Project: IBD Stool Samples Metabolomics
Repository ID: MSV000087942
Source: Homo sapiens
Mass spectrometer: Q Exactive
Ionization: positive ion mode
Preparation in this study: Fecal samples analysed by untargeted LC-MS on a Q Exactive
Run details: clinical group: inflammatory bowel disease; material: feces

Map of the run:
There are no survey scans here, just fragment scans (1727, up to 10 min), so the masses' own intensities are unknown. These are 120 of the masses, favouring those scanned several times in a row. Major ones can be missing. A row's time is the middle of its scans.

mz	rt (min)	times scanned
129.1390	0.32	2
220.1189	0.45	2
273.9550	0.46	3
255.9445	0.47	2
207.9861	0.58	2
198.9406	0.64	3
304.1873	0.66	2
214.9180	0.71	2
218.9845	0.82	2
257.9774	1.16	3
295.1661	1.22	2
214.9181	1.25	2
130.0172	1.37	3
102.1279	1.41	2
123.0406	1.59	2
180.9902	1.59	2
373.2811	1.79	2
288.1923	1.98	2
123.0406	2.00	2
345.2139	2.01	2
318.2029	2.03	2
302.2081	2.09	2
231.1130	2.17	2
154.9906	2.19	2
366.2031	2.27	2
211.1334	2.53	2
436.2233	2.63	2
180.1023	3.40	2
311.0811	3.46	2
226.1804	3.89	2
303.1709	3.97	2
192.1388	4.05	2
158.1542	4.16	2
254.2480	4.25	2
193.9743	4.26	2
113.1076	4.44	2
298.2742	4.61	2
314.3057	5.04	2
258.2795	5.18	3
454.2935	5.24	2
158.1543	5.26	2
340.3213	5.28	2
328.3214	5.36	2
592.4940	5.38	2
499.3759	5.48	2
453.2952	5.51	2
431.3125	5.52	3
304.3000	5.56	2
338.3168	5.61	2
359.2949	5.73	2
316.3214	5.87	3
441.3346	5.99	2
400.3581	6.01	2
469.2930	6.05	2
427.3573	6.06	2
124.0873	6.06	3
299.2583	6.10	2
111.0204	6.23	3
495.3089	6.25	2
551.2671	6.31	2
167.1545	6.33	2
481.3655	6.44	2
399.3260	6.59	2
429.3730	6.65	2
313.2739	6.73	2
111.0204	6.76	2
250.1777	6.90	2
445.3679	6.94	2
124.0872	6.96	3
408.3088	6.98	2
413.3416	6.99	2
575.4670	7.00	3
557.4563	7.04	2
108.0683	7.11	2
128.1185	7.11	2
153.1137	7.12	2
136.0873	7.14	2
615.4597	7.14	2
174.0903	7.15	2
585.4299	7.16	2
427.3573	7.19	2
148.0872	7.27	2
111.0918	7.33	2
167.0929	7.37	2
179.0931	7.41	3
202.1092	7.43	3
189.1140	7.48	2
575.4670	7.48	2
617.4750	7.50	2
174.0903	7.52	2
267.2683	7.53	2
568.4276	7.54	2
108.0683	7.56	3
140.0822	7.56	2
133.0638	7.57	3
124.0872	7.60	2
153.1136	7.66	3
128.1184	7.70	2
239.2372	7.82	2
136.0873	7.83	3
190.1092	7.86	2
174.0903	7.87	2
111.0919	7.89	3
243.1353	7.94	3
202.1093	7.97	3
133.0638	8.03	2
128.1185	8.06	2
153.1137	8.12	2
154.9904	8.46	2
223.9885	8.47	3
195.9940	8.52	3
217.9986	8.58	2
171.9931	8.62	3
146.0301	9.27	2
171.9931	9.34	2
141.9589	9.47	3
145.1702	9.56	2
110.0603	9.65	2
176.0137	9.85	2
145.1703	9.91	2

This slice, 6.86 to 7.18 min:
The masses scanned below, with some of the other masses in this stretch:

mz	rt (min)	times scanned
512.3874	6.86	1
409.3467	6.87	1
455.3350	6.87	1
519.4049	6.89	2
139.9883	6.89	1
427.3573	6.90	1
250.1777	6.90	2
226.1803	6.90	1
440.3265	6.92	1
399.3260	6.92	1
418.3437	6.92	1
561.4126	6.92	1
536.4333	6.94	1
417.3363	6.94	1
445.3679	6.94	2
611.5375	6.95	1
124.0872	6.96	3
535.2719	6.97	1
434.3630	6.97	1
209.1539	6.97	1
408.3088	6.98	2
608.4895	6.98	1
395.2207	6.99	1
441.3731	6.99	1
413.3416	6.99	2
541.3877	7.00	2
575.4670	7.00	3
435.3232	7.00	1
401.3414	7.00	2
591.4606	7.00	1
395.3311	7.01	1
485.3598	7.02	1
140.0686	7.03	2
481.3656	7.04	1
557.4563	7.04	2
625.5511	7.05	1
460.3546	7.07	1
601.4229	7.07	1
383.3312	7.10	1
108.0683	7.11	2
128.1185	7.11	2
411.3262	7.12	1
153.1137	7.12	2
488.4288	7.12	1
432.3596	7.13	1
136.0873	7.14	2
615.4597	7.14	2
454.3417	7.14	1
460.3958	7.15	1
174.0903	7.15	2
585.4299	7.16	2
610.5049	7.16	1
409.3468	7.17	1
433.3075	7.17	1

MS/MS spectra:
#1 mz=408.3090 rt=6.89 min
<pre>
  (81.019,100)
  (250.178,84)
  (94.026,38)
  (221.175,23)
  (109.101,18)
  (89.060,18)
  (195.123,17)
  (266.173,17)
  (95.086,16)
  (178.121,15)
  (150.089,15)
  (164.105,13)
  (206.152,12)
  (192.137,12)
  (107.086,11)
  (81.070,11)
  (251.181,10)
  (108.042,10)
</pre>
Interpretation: Small ions: 109.101 C8H13+, 107.086 C8H11+, 95.086 C7H11+, 89.060 C4H9O2+, 81.070 C6H9+.

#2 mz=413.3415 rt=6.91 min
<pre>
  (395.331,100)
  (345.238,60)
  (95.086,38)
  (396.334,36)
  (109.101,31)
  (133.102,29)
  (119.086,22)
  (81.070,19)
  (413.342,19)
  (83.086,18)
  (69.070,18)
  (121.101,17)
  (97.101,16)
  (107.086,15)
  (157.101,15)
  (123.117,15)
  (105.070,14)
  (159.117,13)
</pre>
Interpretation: Ion formula C28H45O2+; adduct and structure open. Estimated probability 1.00.
Chance of each structure for C28H44O2 [M+H]+:
1alpha-hydroxyvitamin D2, C=C1C(=CC=C2CCCC3(C)C2CCC3C(C)C=CC(C)C(C)C)CC(O)CC1O (0.11)
3beta-hydroxyergosta-8,24(28)-dien-7-one, C=C(CCC(C)C1CCC2C3=C(CCC21C)C1(C)CCC(O)CC1CC3=O)C(C)C (0.05)
none of these (0.84)
Peak formulas, by exact mass:
69.070: C5H9+
81.070: C6H9+
83.086: C6H11+
95.086: C7H11+
97.101: C7H13+
105.070: C8H9+
107.086: C8H11+
109.101: C8H13+
119.086: C9H11+
121.101: C9H13+
123.117: C9H15+
133.102: C10H13+
157.101: C12H13+
159.117: C12H15+
395.331: C28H43O+ loss of H2O
413.342: precursor

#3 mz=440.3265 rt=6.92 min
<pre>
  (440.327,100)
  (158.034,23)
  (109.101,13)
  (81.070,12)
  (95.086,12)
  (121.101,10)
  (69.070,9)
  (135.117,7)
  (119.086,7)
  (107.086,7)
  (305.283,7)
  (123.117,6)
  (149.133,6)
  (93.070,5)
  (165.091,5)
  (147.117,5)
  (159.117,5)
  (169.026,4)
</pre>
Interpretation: Small ions: 165.091 C10H13O2+, 159.117 C12H15+, 149.133 C11H17+, 147.117 C11H15+, 135.117 C10H15+, 123.117 C9H15+, 121.101 C9H13+, 119.086 C9H11+, 109.101 C8H13+, 107.086 C8H11+, 95.086 C7H11+, 93.070 C7H9+, 81.070 C6H9+, 69.070 C5H9+.

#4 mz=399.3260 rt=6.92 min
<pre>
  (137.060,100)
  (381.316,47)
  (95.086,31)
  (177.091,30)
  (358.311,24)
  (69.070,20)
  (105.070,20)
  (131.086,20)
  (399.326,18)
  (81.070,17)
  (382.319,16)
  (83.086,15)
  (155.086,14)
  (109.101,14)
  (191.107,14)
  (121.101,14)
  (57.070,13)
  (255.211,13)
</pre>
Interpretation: Ion formula C27H43O2+; adduct and structure open. Estimated probability 0.96.
Peak formulas, by exact mass:
57.070: C4H9+
69.070: C5H9+
81.070: C6H9+
83.086: C6H11+
95.086: C7H11+
105.070: C8H9+
109.101: C8H13+
121.101: C9H13+
131.086: C10H11+
137.060: C8H9O2+
155.086: C12H11+
177.091: C11H13O2+
191.107: C12H15O2+
255.211: C19H27+ loss of C8H16O2
381.316: C27H41O+ loss of H2O
399.326: precursor

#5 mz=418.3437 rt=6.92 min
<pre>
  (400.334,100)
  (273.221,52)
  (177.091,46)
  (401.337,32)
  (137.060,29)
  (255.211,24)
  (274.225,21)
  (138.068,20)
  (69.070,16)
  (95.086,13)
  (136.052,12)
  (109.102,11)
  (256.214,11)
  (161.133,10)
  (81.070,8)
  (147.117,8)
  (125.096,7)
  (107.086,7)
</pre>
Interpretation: Candidate ion formulas, none certain: C25H44N3O2+ 0.86. Top candidate: [M+H]+ of C25H43N3O2. Under C25H44N3O2+: assigned ions: 400.334 C25H42N3O+, 273.221 C19H29O+, 255.211 C19H27+, 177.091 C11H13O2+, 161.133 C12H17+, 147.117 C11H15+, 137.060 C8H9O2+, 125.096 C8H13O+, 109.102 C8H13+, 107.086 C8H11+, 95.086 C7H11+, 81.070 C6H9+, 69.070 C5H9+. Precursor loses H2O to 400.334.

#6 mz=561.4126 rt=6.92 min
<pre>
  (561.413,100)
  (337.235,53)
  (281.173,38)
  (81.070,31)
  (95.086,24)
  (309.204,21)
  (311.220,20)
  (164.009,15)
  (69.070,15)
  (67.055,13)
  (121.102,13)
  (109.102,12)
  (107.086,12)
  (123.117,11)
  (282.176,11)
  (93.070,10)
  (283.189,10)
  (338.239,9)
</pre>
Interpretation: Small ions: 123.117 C9H15+, 121.102 C9H13+, 109.102 C8H13+, 107.086 C8H11+, 95.086 C7H11+, 93.070 C7H9+, 81.070 C6H9+, 69.070 C5H9+, 67.055 C5H7+.

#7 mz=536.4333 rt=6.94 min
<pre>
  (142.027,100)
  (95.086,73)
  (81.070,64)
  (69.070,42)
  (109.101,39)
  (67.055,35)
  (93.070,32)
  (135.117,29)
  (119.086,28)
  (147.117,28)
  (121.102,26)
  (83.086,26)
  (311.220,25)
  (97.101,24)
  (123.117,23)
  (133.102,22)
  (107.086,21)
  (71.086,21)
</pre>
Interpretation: Small ions: 147.117 C11H15+, 135.117 C10H15+, 133.102 C10H13+, 123.117 C9H15+, 121.102 C9H13+, 119.086 C9H11+, 109.101 C8H13+, 107.086 C8H11+, 97.101 C7H13+, 95.086 C7H11+, 93.070 C7H9+, 83.086 C6H11+, 81.070 C6H9+, 71.086 C5H11+, 69.070 C5H9+, 67.055 C5H7+.

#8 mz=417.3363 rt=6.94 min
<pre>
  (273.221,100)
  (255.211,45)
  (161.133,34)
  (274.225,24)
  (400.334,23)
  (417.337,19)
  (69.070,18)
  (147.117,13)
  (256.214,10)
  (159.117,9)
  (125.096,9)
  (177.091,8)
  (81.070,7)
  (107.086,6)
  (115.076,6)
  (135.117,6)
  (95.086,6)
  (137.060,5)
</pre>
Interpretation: Tentative: Tigogenin (C27H44O3, [M+H]+), C12(CCC(C)CO1)OC1CC3C4CCC5CC(O)CCC5(C)C4CCC3(C)C1C2C, or a close isomer. Compound class: Lipids and lipid-like molecules > Prenol lipids.
Peak formulas, by exact mass:
69.070: C5H9+
81.070: C6H9+
95.086: C7H11+
115.076: C6H11O2+
125.096: C8H13O+
135.117: C10H15+
147.117: C11H15+
159.117: C12H15+
161.133: C12H17+
255.211: C19H27+ loss of C8H18O3
273.221: C19H29O+ loss of C8H16O2
417.337: precursor

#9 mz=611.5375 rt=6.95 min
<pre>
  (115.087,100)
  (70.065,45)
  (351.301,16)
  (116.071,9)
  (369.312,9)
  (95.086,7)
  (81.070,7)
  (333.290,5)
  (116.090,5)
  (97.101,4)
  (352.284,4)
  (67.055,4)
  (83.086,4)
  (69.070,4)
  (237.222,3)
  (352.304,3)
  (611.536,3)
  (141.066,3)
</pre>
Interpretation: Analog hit: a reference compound | CCCCCCCCCCCCCCC(=O)OC(CCCCCCC)CCCCCCC(=O)NC(CCCN)C(=O)O | [M+H]+ | delta +14.0157 | +CH2. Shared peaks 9, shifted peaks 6. So [M+H]+ of C36H70N2O5. The scaffold is a hypothesis.
Peak formulas, by exact mass:
70.065: C4H8N+
115.087: C5H11N2O+
116.071: C5H10NO2+
141.066: C6H9N2O2+
237.222: C16H29O+
333.290: C21H37N2O+
351.301: C21H39N2O2+
352.284: C21H38NO3+
369.312: C21H41N2O3+
611.536: precursor

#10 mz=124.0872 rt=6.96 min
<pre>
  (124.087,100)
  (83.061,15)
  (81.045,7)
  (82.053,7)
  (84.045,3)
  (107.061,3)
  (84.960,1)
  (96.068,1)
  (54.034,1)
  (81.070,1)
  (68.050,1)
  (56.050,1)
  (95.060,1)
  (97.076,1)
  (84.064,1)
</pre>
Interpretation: Ion formula C6H10N3+; adduct and structure open. Estimated probability 1.00.
Peak formulas, by exact mass:
54.034: C3H4N+ loss of C3H6N2
56.050: C3H6N+ loss of C3H4N2
68.050: C4H6N+ loss of C2H4N2
81.045: C4H5N2+ loss of C2H5N
83.061: C4H7N2+ loss of C2H3N
95.060: C5H7N2+ loss of CH3N
107.061: C6H7N2+ loss of NH3
124.087: precursor

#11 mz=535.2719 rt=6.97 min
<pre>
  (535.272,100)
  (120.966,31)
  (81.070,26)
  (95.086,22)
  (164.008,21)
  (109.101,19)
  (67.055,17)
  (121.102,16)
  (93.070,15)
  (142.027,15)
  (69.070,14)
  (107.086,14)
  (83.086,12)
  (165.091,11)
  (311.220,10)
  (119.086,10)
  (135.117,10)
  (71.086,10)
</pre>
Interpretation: Small ions: 135.117 C10H15+, 121.102 C9H13+, 119.086 C9H11+, 109.101 C8H13+, 107.086 C8H11+, 95.086 C7H11+, 93.070 C7H9+, 83.086 C6H11+, 81.070 C6H9+, 71.086 C5H11+, 69.070 C5H9+, 67.055 C5H7+.

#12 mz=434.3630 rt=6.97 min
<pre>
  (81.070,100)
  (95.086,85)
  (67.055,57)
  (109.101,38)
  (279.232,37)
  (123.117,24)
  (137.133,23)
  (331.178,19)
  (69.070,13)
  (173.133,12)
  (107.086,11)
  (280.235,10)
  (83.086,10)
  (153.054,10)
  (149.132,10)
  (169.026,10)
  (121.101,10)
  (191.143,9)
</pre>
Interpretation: Elutes with scan 8, and the two masses fit one molecule, C27H44O3, as [M+H]+ there and [M+NH4]+ here. The ion is then C27H48NO3+.
Peak formulas, by exact mass:
67.055: C5H7+
69.070: C5H9+
81.070: C6H9+
83.086: C6H11+
95.086: C7H11+
107.086: C8H11+
109.101: C8H13+
121.101: C9H13+
123.117: C9H15+
137.133: C10H17+
149.132: C11H17+
153.054: C8H9O3+
173.133: C13H17+
191.143: C13H19O+
279.232: C18H31O2+ loss of C9H17NO

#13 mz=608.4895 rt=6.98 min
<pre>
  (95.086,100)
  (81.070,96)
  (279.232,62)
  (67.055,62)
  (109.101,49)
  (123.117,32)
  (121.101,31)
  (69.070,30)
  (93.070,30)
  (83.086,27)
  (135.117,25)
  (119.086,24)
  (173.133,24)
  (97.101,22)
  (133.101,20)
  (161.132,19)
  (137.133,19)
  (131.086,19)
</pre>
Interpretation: Ion formula C36H66NO6+; adduct and structure open. This ion alone may not settle the call. Estimated probability 0.92.
Peak formulas, by exact mass:
67.055: C5H7+
69.070: C5H9+
81.070: C6H9+
83.086: C6H11+
93.070: C7H9+
95.086: C7H11+
97.101: C7H13+
109.101: C8H13+
119.086: C9H11+
121.101: C9H13+
123.117: C9H15+
131.086: C10H11+
133.101: C10H13+
135.117: C10H15+
137.133: C10H17+
161.132: C12H17+
173.133: C13H17+
279.232: C18H31O2+

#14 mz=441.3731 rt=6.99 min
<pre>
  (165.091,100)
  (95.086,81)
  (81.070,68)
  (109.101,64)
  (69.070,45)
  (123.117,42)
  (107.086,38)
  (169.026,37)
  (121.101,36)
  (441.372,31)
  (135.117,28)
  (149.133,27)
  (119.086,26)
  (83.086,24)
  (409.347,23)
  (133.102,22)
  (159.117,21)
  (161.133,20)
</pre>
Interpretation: Ion formula C30H49O2+; adduct and structure open. Estimated probability 1.00. Class: Prenol lipids.
Peak formulas, by exact mass:
69.070: C5H9+
81.070: C6H9+
83.086: C6H11+
95.086: C7H11+
107.086: C8H11+
109.101: C8H13+
119.086: C9H11+
121.101: C9H13+
123.117: C9H15+
133.102: C10H13+
135.117: C10H15+
149.133: C11H17+
159.117: C12H15+
161.133: C12H17+
165.091: C10H13O2+
409.347: C29H45O+ loss of CH4O
441.372: precursor

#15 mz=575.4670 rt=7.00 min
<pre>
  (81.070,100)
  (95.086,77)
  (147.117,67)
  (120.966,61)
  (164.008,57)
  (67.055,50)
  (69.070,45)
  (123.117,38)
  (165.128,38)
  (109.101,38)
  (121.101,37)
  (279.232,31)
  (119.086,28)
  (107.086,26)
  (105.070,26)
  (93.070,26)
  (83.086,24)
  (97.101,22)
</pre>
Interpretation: Tentative composition C36H63O5+. This ion alone may not settle the call. Estimated probability 0.86.
Peak formulas, by exact mass:
67.055: C5H7+
69.070: C5H9+
81.070: C6H9+
83.086: C6H11+
93.070: C7H9+
95.086: C7H11+
97.101: C7H13+
105.070: C8H9+
107.086: C8H11+
109.101: C8H13+
119.086: C9H11+
121.101: C9H13+
123.117: C9H15+
147.117: C11H15+
165.128: C11H17O+
279.232: C18H31O2+

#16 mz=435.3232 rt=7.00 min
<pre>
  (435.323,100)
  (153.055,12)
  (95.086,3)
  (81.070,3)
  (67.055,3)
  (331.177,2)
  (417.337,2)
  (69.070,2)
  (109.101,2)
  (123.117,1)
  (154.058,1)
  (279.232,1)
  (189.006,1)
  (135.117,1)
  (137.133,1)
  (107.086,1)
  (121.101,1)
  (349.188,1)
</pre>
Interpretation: Ion formula C28H44NaO2+; adduct and structure open. This ion alone may not settle the call.

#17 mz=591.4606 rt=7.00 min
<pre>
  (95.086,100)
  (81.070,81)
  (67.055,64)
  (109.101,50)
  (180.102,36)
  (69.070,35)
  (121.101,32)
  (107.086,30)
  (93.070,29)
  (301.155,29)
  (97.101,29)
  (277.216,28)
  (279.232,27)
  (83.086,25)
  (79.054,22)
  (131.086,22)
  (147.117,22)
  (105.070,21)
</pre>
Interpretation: Ion formula C36H63O6+; adduct and structure open. Estimated probability 0.99.
Peak formulas, by exact mass:
67.055: C5H7+
69.070: C5H9+
79.054: C6H7+
81.070: C6H9+
83.086: C6H11+
93.070: C7H9+
95.086: C7H11+
97.101: C7H13+
105.070: C8H9+
107.086: C8H11+
109.101: C8H13+
121.101: C9H13+
131.086: C10H11+
147.117: C11H15+
277.216: C18H29O2+
279.232: C18H31O2+

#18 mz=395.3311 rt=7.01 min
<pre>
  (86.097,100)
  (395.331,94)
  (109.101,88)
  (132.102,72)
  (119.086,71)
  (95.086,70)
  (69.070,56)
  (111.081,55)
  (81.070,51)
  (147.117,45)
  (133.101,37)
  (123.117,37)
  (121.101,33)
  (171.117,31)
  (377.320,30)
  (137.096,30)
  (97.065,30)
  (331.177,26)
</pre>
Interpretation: Precursor loses H2O to 377.320. Small ions: 171.117 C13H15+, 147.117 C11H15+, 137.096 C9H13O+, 133.101 C10H13+, 132.102 C6H14NO2+, 123.117 C9H15+, 121.101 C9H13+, 119.086 C9H11+, 111.081 C7H11O+, 109.101 C8H13+, 97.065 C6H9O+, 95.086 C7H11+, 86.097 C5H12N+, 81.070 C6H9+, 69.070 C5H9+.

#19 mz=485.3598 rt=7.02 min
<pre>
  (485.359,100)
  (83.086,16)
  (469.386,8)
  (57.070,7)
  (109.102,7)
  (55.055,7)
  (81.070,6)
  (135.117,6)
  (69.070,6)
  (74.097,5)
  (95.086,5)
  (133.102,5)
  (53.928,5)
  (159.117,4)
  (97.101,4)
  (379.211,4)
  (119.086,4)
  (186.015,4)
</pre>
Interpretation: Tentative composition C29H50NaO4+. This ion alone may not settle the call. Estimated probability 0.54.
Peak formulas, by exact mass:
55.055: C4H7+
57.070: C4H9+
69.070: C5H9+
81.070: C6H9+
83.086: C6H11+
95.086: C7H11+
97.101: C7H13+
109.102: C8H13+
119.086: C9H11+
133.102: C10H13+
135.117: C10H15+
159.117: C12H15+
485.359: precursor

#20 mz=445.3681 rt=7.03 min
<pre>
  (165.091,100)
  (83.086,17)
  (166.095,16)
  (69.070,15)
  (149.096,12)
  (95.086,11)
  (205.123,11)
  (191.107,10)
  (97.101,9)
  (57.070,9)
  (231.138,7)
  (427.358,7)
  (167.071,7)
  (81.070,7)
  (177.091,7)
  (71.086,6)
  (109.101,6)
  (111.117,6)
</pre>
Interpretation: Ion formula C29H49O3+; adduct and structure open. Estimated probability 1.00. Class: Prenol lipids.
Peak formulas, by exact mass:
57.070: C4H9+
69.070: C5H9+
71.086: C5H11+
81.070: C6H9+
83.086: C6H11+
95.086: C7H11+
97.101: C7H13+
109.101: C8H13+
111.117: C8H15+
149.096: C10H13O+
165.091: C10H13O2+
167.071: C9H11O3+
177.091: C11H13O2+
191.107: C12H15O2+
205.123: C13H17O2+
231.138: C15H19O2+
427.358: C29H47O2+ loss of H2O

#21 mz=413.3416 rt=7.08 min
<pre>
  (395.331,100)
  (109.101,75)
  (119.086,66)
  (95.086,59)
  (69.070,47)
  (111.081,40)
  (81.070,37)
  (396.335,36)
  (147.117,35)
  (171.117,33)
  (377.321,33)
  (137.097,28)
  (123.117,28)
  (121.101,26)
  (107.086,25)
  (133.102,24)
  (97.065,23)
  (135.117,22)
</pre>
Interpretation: C28H45O2+; most likely C28H44O2 as [M+H]+. No structure assigned. Estimated probability 0.87.
Peak formulas, by exact mass:
69.070: C5H9+
81.070: C6H9+
95.086: C7H11+
97.065: C6H9O+
107.086: C8H11+
109.101: C8H13+
111.081: C7H11O+
119.086: C9H11+
121.101: C9H13+
123.117: C9H15+
133.102: C10H13+
135.117: C10H15+
137.097: C9H13O+
147.117: C11H15+
171.117: C13H15+
377.321: C28H41+ loss of 2 H2O
395.331: C28H43O+ loss of H2O

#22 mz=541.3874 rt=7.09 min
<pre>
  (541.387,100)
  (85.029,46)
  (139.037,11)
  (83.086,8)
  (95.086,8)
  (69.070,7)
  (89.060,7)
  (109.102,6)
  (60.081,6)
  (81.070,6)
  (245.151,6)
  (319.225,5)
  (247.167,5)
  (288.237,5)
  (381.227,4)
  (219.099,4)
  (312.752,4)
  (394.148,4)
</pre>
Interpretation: Small ions: 109.102 C8H13+, 95.086 C7H11+, 89.060 C4H9O2+, 85.029 C4H5O2+, 83.086 C6H11+, 81.070 C6H9+, 69.070 C5H9+, 60.081 C3H10N+.

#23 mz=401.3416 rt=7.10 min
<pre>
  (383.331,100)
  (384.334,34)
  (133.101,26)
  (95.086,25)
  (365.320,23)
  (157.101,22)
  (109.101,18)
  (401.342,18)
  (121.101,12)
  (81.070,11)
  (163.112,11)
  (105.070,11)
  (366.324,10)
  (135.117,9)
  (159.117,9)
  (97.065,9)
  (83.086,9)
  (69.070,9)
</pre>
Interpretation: C27H45O2+; most likely C27H44O2 as [M+H]+. No structure assigned. Estimated probability 0.95. Class: Steroids and steroid derivatives.
Chance of each structure for C27H44O2 [M+H]+:
cholesta-5,7-dien-3beta,25-diol, CC(CCCC(C)(C)O)C1CCC2C3=CC=C4CC(O)CCC4(C)C3CCC21C (0.05)
alfacalcidol, C=C1C(=CC=C2CCCC3(C)C2CCC3C(C)CCCC(C)C)CC(O)CC1O (0.04)
CC(C)CCCC(C)C1CCC2C3=C(C(=O)CC21C)C1(C)CCC(O)CC1CC3 (0.04)
none of these (0.87)
Peak formulas, by exact mass:
69.070: C5H9+
81.070: C6H9+
83.086: C6H11+
95.086: C7H11+
97.065: C6H9O+
105.070: C8H9+
109.101: C8H13+
121.101: C9H13+
133.101: C10H13+
135.117: C10H15+
157.101: C12H13+
159.117: C12H15+
163.112: C11H15O+
365.320: C27H41+ loss of 2 H2O
383.331: C27H43O+ loss of H2O
401.342: precursor

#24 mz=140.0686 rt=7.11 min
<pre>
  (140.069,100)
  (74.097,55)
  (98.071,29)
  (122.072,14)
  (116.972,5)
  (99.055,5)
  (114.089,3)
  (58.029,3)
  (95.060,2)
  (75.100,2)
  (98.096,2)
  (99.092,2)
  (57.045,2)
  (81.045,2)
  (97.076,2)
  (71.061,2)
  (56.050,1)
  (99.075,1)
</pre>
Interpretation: Small ions: 99.055 C4H7N2O+, 98.071 C4H8N3+.

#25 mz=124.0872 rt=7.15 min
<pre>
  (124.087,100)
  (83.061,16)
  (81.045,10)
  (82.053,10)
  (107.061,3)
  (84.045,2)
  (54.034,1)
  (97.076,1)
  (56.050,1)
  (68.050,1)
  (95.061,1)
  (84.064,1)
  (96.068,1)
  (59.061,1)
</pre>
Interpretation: Ion formula C6H10N3+; adduct and structure open. Estimated probability 1.00.
Peak formulas, by exact mass:
54.034: C3H4N+ loss of C3H6N2
56.050: C3H6N+ loss of C3H4N2
68.050: C4H6N+ loss of C2H4N2
81.045: C4H5N2+ loss of C2H5N
83.061: C4H7N2+ loss of C2H3N
95.061: C5H7N2+ loss of CH3N
97.076: C5H9N2+ loss of HCN
107.061: C6H7N2+ loss of NH3
124.087: precursor

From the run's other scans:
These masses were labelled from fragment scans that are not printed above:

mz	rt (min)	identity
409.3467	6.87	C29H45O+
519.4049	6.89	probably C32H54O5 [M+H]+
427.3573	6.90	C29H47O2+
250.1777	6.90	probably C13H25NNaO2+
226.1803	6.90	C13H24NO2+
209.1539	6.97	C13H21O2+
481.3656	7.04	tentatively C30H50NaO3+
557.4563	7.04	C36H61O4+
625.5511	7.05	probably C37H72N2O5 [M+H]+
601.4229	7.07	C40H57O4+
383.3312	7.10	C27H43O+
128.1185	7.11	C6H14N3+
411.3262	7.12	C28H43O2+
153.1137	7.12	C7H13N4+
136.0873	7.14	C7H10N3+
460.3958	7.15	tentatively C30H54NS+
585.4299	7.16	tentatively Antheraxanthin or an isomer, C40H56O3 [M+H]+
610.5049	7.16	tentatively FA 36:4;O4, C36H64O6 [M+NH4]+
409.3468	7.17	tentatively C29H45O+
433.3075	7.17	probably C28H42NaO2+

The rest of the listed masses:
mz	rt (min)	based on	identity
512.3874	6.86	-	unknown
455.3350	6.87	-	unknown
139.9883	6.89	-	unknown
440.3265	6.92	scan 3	unknown
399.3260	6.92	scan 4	C27H43O2+
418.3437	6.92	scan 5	unknown
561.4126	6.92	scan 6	unknown
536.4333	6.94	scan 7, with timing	probably [M+NH4]+ of the molecule that gives 519.4049 (C32H54O5)
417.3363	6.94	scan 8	tentatively Tigogenin or an isomer, C27H44O3 [M+H]+
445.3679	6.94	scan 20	C29H49O3+
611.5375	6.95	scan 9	probably C36H70N2O5 [M+H]+
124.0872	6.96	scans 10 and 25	C6H10N3+
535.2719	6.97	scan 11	unknown
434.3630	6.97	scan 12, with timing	probably [M+NH4]+ of the molecule that gives 417.3363 (tentatively Tigogenin or an isomer)
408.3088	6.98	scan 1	unknown
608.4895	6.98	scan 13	probably C36H66NO6+
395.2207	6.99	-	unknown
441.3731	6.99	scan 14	C30H49O2+
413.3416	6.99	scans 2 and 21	probably C28H44O2 [M+H]+
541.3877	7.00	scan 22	unknown
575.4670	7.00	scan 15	tentatively C36H63O5+
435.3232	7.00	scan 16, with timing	probably [M+Na]+ of the molecule that gives 413.3416 (C28H44O2)
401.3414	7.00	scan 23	probably C27H44O2 [M+H]+
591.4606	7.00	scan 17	C36H63O6+
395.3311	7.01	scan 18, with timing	probably [M+H-H2O]+ of the molecule that gives 413.3416 (C28H44O2)
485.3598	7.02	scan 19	tentatively C29H50NaO4+
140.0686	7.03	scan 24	unknown
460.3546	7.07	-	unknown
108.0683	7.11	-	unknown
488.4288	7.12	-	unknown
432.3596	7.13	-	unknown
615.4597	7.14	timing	probably [M+Na]+ of the molecule that gives 610.5049 (tentatively FA 36:4;O4)
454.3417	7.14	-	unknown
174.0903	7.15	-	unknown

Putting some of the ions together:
- At 6.89 min, 2 masses probably come from one molecule, C32H54O5: 519.4049 [M+H]+ and 536.4333 [M+NH4]+.
- At 6.94 min, 2 masses probably come from one molecule, tentatively Tigogenin or an isomer (C27H44O3): 417.3363 [M+H]+ and 434.3630 [M+NH4]+.
- At 6.99 min, 3 masses probably come from one molecule, C28H44O2: 413.3416 [M+H]+, 435.3232 [M+Na]+ and 395.3311 [M+H-H2O]+.
- At 7.16 min, 2 masses probably come from one molecule, tentatively FA 36:4;O4 (C36H64O6): 610.5049 [M+NH4]+ and 615.4597 [M+Na]+.